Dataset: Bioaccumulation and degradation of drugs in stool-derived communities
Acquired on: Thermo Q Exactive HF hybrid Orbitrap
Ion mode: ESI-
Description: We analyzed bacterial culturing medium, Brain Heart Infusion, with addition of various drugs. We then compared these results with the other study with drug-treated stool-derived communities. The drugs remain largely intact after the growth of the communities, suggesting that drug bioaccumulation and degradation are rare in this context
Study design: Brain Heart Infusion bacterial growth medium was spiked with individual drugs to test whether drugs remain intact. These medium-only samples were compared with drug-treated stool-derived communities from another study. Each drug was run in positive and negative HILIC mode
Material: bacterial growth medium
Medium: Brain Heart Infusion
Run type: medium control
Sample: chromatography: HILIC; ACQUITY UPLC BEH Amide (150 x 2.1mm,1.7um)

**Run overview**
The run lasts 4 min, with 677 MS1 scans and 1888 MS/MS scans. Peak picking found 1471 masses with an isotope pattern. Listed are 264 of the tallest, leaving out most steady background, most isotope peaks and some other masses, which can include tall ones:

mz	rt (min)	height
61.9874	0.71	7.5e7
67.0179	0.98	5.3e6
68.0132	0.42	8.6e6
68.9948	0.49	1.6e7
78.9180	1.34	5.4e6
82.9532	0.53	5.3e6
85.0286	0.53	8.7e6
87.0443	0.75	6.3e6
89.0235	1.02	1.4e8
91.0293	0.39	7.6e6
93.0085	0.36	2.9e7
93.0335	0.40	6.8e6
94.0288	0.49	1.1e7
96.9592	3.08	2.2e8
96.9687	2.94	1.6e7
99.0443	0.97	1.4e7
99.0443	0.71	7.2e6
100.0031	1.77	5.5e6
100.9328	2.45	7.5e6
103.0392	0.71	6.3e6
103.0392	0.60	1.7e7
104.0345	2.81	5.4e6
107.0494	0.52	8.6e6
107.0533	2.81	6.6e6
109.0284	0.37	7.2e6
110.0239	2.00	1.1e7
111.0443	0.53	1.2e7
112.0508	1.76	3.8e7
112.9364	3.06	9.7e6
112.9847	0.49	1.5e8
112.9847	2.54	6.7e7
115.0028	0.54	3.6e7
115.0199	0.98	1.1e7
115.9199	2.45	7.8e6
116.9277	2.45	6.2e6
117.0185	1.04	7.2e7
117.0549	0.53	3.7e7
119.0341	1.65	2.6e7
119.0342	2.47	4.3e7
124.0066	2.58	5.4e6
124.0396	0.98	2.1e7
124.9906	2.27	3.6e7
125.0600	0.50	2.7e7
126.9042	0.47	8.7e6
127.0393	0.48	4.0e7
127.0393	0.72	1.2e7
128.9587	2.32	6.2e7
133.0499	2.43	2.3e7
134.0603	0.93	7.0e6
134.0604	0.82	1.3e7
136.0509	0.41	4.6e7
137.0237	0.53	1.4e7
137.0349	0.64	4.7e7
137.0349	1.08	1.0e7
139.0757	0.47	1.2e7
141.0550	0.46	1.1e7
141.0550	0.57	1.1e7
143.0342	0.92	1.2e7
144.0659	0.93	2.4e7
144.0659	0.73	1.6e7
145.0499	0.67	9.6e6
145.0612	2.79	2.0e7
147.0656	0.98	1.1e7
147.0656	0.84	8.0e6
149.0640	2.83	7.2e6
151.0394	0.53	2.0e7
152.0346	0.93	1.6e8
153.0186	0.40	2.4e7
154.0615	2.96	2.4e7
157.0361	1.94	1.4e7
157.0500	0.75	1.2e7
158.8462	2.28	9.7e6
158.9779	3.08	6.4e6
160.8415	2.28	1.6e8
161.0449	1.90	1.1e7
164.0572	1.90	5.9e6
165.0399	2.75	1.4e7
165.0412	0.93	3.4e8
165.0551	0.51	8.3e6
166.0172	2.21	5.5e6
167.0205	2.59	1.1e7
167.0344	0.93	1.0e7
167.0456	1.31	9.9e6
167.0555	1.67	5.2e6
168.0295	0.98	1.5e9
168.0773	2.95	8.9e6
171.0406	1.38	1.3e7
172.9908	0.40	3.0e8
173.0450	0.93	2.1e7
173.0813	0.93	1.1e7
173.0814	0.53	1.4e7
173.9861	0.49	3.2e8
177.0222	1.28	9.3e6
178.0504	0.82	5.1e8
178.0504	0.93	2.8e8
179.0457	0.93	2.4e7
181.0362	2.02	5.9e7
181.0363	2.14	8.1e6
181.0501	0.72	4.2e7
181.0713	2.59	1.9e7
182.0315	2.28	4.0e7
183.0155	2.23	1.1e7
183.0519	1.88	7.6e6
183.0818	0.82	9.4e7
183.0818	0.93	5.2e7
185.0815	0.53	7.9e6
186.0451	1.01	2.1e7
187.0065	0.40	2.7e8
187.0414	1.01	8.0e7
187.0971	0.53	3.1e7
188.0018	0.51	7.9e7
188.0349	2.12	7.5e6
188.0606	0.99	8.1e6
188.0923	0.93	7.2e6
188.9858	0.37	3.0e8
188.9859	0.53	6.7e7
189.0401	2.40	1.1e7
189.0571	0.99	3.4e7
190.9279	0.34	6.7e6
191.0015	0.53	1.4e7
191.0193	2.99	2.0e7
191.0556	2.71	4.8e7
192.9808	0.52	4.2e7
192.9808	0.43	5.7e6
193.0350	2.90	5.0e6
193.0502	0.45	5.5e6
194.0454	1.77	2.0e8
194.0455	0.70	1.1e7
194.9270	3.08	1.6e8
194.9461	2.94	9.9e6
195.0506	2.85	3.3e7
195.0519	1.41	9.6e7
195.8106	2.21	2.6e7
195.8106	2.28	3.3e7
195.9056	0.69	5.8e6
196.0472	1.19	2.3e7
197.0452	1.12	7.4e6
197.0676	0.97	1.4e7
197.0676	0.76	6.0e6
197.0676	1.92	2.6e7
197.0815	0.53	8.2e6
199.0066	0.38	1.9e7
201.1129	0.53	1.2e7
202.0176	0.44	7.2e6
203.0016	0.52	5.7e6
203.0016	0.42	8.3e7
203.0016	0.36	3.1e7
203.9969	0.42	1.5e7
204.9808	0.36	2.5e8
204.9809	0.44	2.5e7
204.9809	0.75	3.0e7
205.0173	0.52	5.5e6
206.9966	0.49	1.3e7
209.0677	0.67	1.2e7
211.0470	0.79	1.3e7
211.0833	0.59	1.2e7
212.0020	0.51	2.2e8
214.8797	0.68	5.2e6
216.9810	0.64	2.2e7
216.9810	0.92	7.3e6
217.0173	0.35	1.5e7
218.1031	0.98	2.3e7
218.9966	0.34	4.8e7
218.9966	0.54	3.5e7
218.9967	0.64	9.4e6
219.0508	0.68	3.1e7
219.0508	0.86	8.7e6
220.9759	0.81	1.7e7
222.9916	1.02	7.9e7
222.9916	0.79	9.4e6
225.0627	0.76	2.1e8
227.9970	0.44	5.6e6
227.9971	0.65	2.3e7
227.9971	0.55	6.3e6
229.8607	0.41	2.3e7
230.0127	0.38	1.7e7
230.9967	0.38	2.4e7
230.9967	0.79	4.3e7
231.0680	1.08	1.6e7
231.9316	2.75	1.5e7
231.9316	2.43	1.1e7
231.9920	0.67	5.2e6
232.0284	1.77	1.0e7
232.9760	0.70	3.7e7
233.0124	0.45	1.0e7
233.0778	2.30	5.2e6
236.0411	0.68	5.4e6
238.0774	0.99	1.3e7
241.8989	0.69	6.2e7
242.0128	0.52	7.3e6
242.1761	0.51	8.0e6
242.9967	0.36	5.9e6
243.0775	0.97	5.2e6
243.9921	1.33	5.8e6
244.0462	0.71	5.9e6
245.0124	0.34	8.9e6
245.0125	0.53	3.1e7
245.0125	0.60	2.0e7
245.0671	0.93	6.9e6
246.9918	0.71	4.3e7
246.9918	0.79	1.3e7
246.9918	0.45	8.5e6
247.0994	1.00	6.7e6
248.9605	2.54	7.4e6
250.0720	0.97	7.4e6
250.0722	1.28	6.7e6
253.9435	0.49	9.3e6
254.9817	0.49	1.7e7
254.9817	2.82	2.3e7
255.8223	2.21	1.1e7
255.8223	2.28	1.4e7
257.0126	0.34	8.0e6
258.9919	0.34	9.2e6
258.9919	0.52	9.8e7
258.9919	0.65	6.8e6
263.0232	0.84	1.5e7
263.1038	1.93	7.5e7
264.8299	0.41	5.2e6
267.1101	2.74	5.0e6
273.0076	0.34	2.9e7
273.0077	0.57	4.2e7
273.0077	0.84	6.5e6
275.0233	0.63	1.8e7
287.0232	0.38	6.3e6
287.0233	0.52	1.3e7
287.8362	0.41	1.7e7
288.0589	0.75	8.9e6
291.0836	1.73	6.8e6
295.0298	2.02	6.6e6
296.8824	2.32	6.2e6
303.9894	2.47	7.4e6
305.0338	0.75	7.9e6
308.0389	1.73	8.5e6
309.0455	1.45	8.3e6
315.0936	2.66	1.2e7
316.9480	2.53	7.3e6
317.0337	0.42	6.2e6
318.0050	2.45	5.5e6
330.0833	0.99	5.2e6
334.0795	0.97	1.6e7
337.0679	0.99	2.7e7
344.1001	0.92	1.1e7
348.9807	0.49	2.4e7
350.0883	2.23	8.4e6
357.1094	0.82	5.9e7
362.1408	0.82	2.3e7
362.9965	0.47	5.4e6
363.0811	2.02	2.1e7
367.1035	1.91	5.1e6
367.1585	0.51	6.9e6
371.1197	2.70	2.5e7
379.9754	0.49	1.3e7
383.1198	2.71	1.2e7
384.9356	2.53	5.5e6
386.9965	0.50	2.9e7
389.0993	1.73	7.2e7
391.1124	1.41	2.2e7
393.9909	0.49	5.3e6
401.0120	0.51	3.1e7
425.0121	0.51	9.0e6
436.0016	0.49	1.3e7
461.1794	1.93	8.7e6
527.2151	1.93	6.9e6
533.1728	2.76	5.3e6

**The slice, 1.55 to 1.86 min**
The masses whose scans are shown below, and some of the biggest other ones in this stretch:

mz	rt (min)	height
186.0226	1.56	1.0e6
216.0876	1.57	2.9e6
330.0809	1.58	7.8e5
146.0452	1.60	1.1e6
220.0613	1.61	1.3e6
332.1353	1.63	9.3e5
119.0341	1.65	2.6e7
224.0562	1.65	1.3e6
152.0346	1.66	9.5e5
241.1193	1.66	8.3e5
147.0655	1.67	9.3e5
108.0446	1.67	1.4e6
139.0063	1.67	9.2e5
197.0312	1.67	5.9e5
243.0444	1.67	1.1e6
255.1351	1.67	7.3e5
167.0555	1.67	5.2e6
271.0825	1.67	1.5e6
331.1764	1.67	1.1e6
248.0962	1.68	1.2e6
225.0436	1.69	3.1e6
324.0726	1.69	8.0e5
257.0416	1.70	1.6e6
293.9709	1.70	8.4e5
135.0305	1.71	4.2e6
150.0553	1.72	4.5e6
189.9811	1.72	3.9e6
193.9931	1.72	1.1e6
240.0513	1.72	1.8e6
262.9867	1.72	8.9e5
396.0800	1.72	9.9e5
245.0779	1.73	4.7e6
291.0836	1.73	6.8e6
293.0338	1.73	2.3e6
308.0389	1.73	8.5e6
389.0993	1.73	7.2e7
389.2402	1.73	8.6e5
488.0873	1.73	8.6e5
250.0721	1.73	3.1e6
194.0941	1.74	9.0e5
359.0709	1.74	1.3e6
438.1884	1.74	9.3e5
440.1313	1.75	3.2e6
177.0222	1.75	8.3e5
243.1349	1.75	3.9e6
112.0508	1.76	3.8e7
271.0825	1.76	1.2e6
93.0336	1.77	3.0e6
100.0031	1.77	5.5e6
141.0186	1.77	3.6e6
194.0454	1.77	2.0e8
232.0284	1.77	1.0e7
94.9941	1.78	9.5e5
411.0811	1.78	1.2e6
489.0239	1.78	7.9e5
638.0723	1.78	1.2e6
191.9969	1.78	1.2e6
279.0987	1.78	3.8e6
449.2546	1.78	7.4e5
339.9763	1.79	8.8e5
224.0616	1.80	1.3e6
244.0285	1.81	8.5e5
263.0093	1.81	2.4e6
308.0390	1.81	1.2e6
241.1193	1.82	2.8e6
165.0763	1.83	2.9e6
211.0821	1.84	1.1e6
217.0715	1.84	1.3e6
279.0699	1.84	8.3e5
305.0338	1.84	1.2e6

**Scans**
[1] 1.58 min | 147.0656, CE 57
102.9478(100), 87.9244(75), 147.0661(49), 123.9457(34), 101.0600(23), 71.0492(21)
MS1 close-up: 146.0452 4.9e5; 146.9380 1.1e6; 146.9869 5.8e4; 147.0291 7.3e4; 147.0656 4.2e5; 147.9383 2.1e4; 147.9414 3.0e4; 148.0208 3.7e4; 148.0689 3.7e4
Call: The ion is C6H11O4-. Some main peaks are unassigned, so the spectrum may be mixed. The spectrum may be mixed.

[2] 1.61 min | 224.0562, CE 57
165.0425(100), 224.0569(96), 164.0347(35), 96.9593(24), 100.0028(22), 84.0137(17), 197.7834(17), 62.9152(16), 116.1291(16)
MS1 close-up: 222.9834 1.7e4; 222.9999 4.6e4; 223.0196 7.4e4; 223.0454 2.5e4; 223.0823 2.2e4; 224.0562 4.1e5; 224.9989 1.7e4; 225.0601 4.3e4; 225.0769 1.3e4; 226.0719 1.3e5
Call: Best ion formula, uncertain: C10H10NO5-. (p = 0.50).
Assigned peaks:
- 100.0028 C3H2NO3-
- 164.0347 C8H6NO3-
- 224.0569 C10H10NO5- (precursor)

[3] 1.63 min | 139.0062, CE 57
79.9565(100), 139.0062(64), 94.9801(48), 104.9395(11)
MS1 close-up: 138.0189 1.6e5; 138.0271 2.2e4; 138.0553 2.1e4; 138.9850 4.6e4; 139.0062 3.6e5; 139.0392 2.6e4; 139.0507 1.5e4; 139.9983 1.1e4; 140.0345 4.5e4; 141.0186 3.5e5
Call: C3H7O4S-; most likely C3H8O4S as [M-H]-. No structure assigned. (p = 0.84).
Structure candidates for C3H8O4S [M-H]-, most likely first:
- 2-hydroxypropane-1-sulfonic acid, CC(O)CS(=O)(=O)O: 0.33
- 3-hydroxypropane-1-sulfonic acid, O=S(=O)(O)CCCO: 0.10
- other: 0.57
Assigned peaks:
- 94.9801 CH3O3S-
- 139.0062 C3H7O4S- (precursor)

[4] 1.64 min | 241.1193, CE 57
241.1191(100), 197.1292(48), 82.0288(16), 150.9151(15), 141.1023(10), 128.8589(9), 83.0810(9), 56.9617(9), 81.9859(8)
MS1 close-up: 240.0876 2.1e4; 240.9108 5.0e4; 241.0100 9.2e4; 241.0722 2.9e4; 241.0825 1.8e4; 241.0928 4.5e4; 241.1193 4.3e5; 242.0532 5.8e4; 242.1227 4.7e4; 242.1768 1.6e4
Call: C11H17N2O4-; most likely C11H18N2O4 as [M-H]-. No structure assigned. A better scan would help confirm this. (p = 0.80).
Assigned peaks:
- 82.0288 C4H4NO-
- 141.1023 C7H13N2O-
- 197.1292 C10H17N2O2-
- 241.1191 C11H17N2O4- (precursor)

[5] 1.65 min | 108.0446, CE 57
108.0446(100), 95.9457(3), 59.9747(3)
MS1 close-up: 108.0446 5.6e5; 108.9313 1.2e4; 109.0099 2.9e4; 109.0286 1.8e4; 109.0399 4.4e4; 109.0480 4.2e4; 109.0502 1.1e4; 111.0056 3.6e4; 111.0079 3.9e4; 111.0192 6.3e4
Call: The ion is C6H6NO-. Possibly formed in the source.

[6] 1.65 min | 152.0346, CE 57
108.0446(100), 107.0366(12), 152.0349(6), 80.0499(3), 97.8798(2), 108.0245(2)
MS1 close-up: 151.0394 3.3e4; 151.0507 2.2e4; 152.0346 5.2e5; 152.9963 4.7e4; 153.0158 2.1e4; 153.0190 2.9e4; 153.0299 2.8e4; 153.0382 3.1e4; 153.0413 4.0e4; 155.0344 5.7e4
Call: C7H6NO3-; most likely C7H7NO3 as [M-H]-. No structure assigned. (p = 0.99).
Structure candidates for C7H7NO3 [M-H]-, most likely first:
- 5-Aminosalicylic acid, Nc1ccc(O)c(C(=O)O)c1: 0.23
- 2-Amino-5-hydroxybenzoic acid, Nc1ccc(O)cc1C(=O)O: 0.14
- other: 0.63
Assigned peaks:
- 108.0446 C6H6NO-
- 152.0349 C7H6NO3- (precursor)

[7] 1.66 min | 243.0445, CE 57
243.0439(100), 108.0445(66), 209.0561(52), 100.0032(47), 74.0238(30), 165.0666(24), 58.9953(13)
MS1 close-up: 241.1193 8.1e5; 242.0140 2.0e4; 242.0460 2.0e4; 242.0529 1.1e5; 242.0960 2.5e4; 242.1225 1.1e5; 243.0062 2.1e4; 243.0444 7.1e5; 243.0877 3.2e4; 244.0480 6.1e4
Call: C9H11N2O4S-; most likely C9H12N2O4S as [M-H]-. No structure assigned. (p = 0.71). Class: Carboxylic acids and derivatives.
Structure candidates for C9H12N2O4S [M-H]-, most likely first:
- O=C(O)CNC(=O)C1CSC2CCC(=O)N21 (in silico): 0.20
- other: 0.80
Assigned peaks:
- 58.9953 C2H3S-
- 74.0238 C2H4NO2-
- 100.0032 C3H2NO3-
- 108.0445 C6H6NO-
- 165.0666 C8H9N2O2-
- 209.0561 C9H9N2O4-
- 243.0439 C9H11N2O4S- (precursor)

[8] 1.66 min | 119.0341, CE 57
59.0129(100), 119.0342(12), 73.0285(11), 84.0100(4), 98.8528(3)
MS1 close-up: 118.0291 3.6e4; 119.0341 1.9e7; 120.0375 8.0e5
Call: The ion is C4H7O4-. (p = 0.94).
Assigned peaks:
- 59.0129 C2H3O2-
- 73.0285 C3H5O2-
- 119.0342 C4H7O4- (precursor)

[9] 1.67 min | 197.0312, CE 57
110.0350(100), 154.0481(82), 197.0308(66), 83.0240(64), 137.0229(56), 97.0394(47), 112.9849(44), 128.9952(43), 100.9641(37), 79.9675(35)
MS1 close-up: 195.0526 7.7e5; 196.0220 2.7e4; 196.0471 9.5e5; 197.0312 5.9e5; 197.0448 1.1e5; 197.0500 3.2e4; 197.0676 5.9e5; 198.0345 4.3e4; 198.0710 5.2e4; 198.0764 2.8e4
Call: Best ion formula, uncertain: C6H5N4O4-. (p = 0.50) The spectrum may be mixed.
Assigned peaks:
- 83.0240 C3H3N2O-
- 97.0394 C4H5N2O-
- 110.0350 C4H4N3O-
- 197.0308 C6H5N4O4- (precursor)

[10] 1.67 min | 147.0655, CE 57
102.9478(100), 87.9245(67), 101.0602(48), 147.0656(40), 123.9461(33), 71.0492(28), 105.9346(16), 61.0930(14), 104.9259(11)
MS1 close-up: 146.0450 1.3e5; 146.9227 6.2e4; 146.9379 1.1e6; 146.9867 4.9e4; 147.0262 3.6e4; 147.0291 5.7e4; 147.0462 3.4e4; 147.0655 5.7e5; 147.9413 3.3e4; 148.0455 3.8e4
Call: The ion is C6H11O4-. Some main peaks are unassigned, so the spectrum may be mixed. The spectrum may be mixed.

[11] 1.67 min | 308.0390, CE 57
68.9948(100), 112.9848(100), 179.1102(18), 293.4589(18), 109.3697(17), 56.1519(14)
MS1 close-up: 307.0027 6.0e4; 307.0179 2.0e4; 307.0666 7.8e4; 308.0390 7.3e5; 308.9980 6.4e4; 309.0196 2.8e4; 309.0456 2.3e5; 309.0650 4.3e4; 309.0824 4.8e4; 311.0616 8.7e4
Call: Best ion formula, uncertain: C11H11NNaO8-. Another ion of the same compound would help confirm this. (p = 0.84).
Assigned peaks:
- 68.9948 CH2NaO2-
- 112.9848 C2H2NaO4-

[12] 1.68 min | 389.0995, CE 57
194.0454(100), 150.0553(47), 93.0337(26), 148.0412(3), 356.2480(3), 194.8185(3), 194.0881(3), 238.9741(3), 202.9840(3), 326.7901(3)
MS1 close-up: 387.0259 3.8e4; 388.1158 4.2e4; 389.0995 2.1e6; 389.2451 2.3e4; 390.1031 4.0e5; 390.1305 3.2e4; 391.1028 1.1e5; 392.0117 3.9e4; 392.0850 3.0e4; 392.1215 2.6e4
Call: The ion is C18H17N2O8-. (p = 1.00).
Assigned peaks:
- 93.0337 C6H5O-
- 150.0553 C8H8NO2-
- 194.0454 C9H8NO4-

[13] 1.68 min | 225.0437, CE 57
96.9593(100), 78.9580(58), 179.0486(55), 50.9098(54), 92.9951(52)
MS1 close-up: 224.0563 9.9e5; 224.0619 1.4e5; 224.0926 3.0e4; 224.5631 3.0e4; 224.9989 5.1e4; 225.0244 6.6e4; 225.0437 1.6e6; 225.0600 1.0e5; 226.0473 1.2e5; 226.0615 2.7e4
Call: Reads as inorganic or metal-containing ion. (p = 0.65)

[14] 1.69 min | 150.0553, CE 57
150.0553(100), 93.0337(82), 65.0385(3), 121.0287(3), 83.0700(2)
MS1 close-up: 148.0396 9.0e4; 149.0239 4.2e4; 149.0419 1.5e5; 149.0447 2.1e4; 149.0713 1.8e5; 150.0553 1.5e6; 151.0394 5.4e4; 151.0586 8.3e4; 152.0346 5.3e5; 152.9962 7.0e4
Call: Elutes with scan 12, whose fragments include this mass, so it may be a piece formed before the scan. From this scan alone: The ion is C8H8NO2-. (p = 0.98).
Assigned peaks:
- 93.0337 C6H5O-
- 150.0553 C8H8NO2- (precursor)

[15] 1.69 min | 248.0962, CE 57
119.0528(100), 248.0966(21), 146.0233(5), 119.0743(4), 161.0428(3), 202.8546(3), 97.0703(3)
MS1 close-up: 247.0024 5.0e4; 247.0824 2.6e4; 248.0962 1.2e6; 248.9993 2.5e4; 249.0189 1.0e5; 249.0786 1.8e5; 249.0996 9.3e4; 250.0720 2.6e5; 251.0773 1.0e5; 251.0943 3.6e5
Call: Precursor loses C5H7NO3 to 119.0528. Formula candidates: C10H18NO4S- 0.47.

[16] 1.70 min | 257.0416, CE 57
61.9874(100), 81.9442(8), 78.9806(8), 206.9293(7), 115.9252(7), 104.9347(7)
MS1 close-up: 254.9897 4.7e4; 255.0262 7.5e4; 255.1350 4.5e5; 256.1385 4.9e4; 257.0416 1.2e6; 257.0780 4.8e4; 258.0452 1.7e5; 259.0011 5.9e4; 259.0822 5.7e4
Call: Reads as inorganic or metal-containing ion. (p = 0.65)

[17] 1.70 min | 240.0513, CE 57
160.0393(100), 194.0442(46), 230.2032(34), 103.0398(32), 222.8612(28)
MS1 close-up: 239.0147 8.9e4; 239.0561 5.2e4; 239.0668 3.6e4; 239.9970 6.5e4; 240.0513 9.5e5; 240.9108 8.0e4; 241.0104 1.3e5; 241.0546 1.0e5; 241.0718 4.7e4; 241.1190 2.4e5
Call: The ion is C10H10NO6-. (p = 0.91).
Assigned peaks:
- 103.0398 C4H7O3-
- 160.0393 C9H6NO2-
- 194.0442 C9H8NO4-

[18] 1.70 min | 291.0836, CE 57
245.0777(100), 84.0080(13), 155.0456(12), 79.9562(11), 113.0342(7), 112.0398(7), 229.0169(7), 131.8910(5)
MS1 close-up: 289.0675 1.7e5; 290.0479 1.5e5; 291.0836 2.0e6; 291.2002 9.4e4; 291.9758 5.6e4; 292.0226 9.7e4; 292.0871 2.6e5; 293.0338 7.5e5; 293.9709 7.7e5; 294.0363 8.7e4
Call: The ion is C10H15N2O8-. (p = 0.97).
Assigned peaks:
- 84.0080 C3H2NO2-
- 112.0398 C5H6NO2-
- 113.0342 C4H5N2O2-
- 155.0456 C6H7N2O3-
- 245.0777 C9H13N2O6-

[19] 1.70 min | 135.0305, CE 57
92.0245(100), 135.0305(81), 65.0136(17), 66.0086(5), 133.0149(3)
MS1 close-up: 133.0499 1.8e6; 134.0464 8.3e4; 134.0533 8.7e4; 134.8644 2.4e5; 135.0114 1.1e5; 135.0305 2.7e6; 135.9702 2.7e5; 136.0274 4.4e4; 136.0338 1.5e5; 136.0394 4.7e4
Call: The ion is C5H3N4O-. (p = 1.00). Class: Imidazopyrimidines.
Assigned peaks:
- 65.0136 C3HN2-
- 92.0245 C4H2N3-
- 135.0305 C5H3N4O- (precursor)

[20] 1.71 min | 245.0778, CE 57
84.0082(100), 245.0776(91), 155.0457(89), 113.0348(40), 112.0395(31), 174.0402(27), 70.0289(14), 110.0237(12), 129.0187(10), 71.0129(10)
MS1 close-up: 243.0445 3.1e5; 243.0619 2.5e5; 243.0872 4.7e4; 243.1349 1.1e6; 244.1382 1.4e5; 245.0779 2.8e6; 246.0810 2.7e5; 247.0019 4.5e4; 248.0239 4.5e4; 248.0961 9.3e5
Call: Comes out with scan 18, and the two masses fit one molecule, C9H14N2O6, as [M+HCOO]- there and [M-H]- here. Formula C9H14N2O6, ion [M-H]-. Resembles 5,6-Dihydrouridine (O=C1CCN(C2OC(CO)C(O)C2O)C(=O)N1) but not peak for peak; possibly an isomer.
Assigned peaks:
- 84.0082 C3H2NO2-
- 110.0237 C5H4NO2-
- 112.0395 C5H6NO2-
- 113.0348 C4H5N2O2-
- 129.0187 C5H5O4-
- 155.0457 C6H7N2O3-
- 174.0402 C6H8NO5-
- 245.0776 C9H13N2O6- (precursor)

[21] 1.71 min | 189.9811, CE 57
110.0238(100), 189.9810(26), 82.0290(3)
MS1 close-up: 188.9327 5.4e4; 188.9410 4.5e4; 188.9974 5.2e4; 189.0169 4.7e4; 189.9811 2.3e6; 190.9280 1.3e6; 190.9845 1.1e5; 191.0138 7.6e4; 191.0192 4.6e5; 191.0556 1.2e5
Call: C5H4NO5S-; most likely C5H5NO5S as [M-H]-. No structure assigned. (p = 0.80).
Assigned peaks:
- 110.0238 C5H4NO2-
- 189.9810 C5H4NO5S- (precursor)

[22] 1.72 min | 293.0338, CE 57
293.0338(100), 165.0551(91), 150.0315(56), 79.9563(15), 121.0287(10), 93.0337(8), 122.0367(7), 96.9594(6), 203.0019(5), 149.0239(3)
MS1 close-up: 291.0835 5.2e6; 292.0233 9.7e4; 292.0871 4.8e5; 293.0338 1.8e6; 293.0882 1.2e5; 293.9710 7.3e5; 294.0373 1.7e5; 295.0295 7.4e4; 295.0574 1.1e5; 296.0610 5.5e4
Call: C10H13O8S-; most likely C10H14O8S as [M-H]-. No structure assigned. (p = 0.95).
Structure candidates for C10H14O8S [M-H]-, most likely first:
- COc1cc(C(O)C(O)CO)ccc1OS(=O)(=O)O (in silico): 0.15
- other: 0.85
Assigned peaks:
- 93.0337 C6H5O-
- 96.9594 HO4S-
- 121.0287 C7H5O2-
- 165.0551 C9H9O3-
- 203.0019 C7H7O5S-
- 293.0338 C10H13O8S- (precursor)

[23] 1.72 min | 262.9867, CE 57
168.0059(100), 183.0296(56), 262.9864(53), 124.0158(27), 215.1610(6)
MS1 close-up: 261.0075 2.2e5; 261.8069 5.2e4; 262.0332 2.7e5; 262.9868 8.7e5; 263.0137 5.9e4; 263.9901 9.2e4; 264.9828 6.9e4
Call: C8H7O8S-; most likely C8H8O8S as [M-H]-. No structure assigned. (p = 0.99).
Structure candidates for C8H8O8S [M-H]-, most likely first:
- 3-hydroxy-5-methoxy-4-(sulfooxy)benzoic acid, COc1cc(C(=O)O)cc(O)c1OS(=O)(=O)O: 0.10
- Methylgallic O-sulfate, COc1c(O)cc(C(=O)O)cc1OS(=O)(=O)O: 0.06
- 4-hydroxy-3-methoxy-5-sulfooxybenzoic acid, COc1cc(C(=O)O)cc(OS(=O)(=O)O)c1O: 0.03
- other: 0.81
Assigned peaks:
- 183.0296 C8H7O5-
- 262.9864 C8H7O8S- (precursor)

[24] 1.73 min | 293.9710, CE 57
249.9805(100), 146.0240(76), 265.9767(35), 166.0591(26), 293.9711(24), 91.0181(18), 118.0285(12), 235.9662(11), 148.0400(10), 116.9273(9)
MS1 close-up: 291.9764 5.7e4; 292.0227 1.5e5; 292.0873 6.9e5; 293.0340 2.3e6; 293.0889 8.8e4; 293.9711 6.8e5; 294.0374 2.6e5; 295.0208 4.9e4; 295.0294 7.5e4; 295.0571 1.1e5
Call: Precursor loses CO to 265.9767, CO2 to 249.9805.

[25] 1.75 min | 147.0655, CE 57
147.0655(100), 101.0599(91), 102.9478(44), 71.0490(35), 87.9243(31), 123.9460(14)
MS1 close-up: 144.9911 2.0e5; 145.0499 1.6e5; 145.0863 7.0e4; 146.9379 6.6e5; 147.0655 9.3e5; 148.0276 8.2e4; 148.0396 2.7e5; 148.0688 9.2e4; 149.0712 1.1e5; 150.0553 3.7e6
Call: The ion is C6H11O4-. (p = 0.94).
Assigned peaks:
- 71.0490 C4H7O-
- 101.0599 C5H9O2-
- 147.0655 C6H11O4- (precursor)

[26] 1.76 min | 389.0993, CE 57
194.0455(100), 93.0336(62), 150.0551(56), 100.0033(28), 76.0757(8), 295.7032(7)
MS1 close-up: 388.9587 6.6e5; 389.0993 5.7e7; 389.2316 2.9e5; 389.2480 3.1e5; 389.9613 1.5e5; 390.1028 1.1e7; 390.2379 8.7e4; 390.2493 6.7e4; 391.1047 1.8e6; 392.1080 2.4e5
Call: Appears at about the same time as scan 17, and together they fit one molecule, C9H9NO4, as [M+HCOO]- there and [2M-H]- here. The ion is then C18H17N2O8-.
Assigned peaks:
- 93.0336 C6H5O-
- 100.0033 C3H2NO3-
- 150.0551 C8H8NO2-
- 194.0455 C9H8NO4-

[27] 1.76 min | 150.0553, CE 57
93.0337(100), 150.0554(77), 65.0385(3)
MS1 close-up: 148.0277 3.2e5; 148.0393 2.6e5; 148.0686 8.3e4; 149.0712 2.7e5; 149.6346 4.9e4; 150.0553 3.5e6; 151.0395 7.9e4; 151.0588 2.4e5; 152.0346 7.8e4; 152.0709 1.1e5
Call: Elutes with scan 12, which has this ion among its fragments, so it may be a piece broken off in the ion source. From this scan alone: The ion is C8H8NO2-. (p = 0.98).
Assigned peaks:
- 93.0337 C6H5O-
- 150.0554 C8H8NO2- (precursor)

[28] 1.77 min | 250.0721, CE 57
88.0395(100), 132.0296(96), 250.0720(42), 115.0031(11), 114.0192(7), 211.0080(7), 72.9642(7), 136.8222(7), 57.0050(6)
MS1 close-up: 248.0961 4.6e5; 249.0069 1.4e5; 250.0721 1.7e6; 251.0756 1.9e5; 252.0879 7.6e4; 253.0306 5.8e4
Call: [M-H]- of C12H13NO5, probably Phenylacetylaspartic acid, O=C(O)CC(NC(=O)Cc1ccccc1)C(=O)O. (p = 0.84).
Structure candidates for C12H13NO5 [M-H]-, most likely first:
- Phenylacetylaspartic acid, O=C(O)CC(NC(=O)Cc1ccccc1)C(=O)O: 0.84
- other: 0.16
Assigned peaks:
- 88.0395 C3H6NO2-
- 114.0192 C4H4NO3-
- 115.0031 C4H3O4-
- 132.0296 C4H6NO4-
- 250.0720 C12H12NO5- (precursor)

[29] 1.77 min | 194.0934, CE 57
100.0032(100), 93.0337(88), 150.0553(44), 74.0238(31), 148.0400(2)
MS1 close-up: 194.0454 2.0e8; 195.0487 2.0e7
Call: No annotation. The spectrum may be mixed.

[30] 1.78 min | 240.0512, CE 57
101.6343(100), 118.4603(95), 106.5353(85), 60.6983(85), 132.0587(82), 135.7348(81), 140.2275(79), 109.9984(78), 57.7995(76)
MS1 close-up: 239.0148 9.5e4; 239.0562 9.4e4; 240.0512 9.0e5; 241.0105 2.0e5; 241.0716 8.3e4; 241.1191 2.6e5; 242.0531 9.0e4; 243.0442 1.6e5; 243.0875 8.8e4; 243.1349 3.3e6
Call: Best ion formula, uncertain: C10H10NO6-. A better scan would help confirm this. Some main peaks are unassigned, so the spectrum may be mixed.

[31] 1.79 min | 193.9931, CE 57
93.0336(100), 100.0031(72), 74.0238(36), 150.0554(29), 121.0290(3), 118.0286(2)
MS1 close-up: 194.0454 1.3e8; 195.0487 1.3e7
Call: Best ion formula, uncertain: C5H6NO5S-. The selected precursor is its M+2 isotope peak. The spectrum may be mixed.

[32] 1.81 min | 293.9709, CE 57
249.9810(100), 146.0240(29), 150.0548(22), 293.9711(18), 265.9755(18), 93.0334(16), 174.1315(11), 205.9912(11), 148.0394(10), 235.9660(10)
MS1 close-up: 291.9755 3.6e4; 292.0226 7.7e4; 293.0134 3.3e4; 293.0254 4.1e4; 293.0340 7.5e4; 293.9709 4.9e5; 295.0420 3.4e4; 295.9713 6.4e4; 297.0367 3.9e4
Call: Precursor loses CO to 265.9755, CO2 to 249.9810.

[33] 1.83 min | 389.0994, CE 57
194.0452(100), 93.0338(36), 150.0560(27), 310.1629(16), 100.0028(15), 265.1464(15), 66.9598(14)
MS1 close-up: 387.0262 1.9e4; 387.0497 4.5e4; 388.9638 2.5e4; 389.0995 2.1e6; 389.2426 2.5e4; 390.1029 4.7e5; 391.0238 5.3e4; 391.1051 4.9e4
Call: Elutes with scan 17, and together they fit one molecule, C9H9NO4, as [M+HCOO]- there and [2M-H]- here. So this ion is probably C18H17N2O8-.
Assigned peaks:
- 93.0338 C6H5O-
- 100.0028 C3H2NO3-
- 150.0560 C8H8NO2-
- 194.0452 C9H8NO4-

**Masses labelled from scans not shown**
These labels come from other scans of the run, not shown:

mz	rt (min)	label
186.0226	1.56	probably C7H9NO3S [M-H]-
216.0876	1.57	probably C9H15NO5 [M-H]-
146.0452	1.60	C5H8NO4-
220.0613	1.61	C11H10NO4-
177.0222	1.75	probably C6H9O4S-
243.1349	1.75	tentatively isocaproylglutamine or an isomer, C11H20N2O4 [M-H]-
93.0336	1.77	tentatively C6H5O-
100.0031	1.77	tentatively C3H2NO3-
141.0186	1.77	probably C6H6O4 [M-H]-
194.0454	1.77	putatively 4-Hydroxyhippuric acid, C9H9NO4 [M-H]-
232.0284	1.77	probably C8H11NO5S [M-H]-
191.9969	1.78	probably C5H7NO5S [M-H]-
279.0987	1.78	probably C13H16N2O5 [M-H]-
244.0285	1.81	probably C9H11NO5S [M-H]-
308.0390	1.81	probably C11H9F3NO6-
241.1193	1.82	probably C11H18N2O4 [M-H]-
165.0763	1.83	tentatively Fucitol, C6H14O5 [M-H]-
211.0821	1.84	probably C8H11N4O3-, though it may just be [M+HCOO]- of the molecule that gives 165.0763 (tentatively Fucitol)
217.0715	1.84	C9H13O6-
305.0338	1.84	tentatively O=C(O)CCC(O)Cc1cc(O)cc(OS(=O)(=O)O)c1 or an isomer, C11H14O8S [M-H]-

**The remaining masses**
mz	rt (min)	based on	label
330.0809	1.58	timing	probably [M+CF3COO]- of the molecule that gives 216.0876 (C9H15NO5)
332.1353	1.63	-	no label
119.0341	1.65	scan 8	C4H7O4-
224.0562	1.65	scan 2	tentatively C10H10NO5-
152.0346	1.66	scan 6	probably C7H7NO3 [M-H]-
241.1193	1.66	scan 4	probably C11H18N2O4 [M-H]-
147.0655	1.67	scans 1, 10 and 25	probably C6H11O4- (the spectrum may be mixed)
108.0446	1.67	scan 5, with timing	C6H6NO-, probably an in-source fragment of the molecule that gives 243.0444 (C9H12N2O4S)
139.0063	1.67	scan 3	probably C3H8O4S [M-H]-
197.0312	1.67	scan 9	tentatively C6H5N4O4- (the spectrum may be mixed)
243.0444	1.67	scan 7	probably C9H12N2O4S [M-H]-
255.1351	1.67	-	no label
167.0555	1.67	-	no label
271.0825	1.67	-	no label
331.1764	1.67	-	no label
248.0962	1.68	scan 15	no label
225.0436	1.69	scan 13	probably an inorganic or metal-containing ion
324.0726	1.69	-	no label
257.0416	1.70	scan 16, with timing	probably [M+NO3]- of the molecule that gives 240.0513 (C9H9NO4)
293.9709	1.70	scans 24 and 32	no label
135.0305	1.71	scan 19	C5H3N4O-
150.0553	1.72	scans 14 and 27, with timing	C8H8NO2-, probably an in-source fragment of the molecule that gives 389.0993 (C18H17N2O8-)
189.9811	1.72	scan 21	probably C5H5NO5S [M-H]-
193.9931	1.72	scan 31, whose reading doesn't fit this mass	no label
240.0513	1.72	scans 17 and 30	C10H10NO6-, which with 257.0416, 308.0389 and 389.0993 fits [M+HCOO]- of C9H9NO4
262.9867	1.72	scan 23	probably C8H8O8S [M-H]-
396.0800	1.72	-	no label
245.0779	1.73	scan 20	tentatively 5,6-Dihydrouridine or an isomer, C9H14N2O6 [M-H]-
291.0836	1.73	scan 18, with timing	probably [M+HCOO]- of the molecule that gives 245.0779 (tentatively 5,6-Dihydrouridine or an isomer)
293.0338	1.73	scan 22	probably C10H14O8S [M-H]-
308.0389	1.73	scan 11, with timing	probably [M+HCOO+HCOONa]- of the molecule that gives 240.0513 (C9H9NO4)
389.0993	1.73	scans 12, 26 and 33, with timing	probably [2M-H]- of the molecule that gives 240.0513 (C9H9NO4)
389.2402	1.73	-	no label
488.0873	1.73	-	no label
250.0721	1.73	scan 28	likely Phenylacetylaspartic acid, C12H13NO5 [M-H]-
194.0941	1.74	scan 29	no label
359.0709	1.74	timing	probably [M+CF3COO]- of the molecule that gives 245.0779 (tentatively 5,6-Dihydrouridine or an isomer)
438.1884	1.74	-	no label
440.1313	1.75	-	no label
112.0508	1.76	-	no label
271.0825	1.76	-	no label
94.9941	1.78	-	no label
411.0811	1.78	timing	probably [2M+Na-2H]- of the molecule that gives 194.0454 (putatively 4-Hydroxyhippuric acid)
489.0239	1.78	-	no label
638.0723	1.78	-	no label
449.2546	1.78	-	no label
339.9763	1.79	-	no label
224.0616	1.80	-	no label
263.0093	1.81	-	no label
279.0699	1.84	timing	probably [M+CF3COO]- of the molecule that gives 165.0763 (tentatively Fucitol)

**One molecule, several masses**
- At 1.57 min, 2 masses probably come from one molecule, C9H15NO5: 216.0876 [M-H]- and 330.0809 [M+CF3COO]-.
- At 1.67 min, 2 masses probably come from one molecule, C9H12N2O4S: 243.0444 [M-H]- and 108.0446 fragment.
- At 1.72 min, 4 masses probably come from one molecule, C9H9NO4: 240.0513 [M+HCOO]-, 257.0416 [M+NO3]-, 308.0389 [M+HCOO+HCOONa]- and 389.0993 [2M-H]-.
- At 1.73 min, 3 masses probably come from one molecule, tentatively 5,6-Dihydrouridine or an isomer (C9H14N2O6): 245.0779 [M-H]-, 291.0836 [M+HCOO]- and 359.0709 [M+CF3COO]-.
- At 1.77 min, 2 masses probably come from one molecule, putatively 4-Hydroxyhippuric acid (C9H9NO4): 194.0454 [M-H]- and 411.0811 [2M+Na-2H]-.
- At 1.83 min, 2 masses probably come from one molecule, tentatively Fucitol (C6H14O5): 165.0763 [M-H]- and 279.0699 [M+CF3COO]-.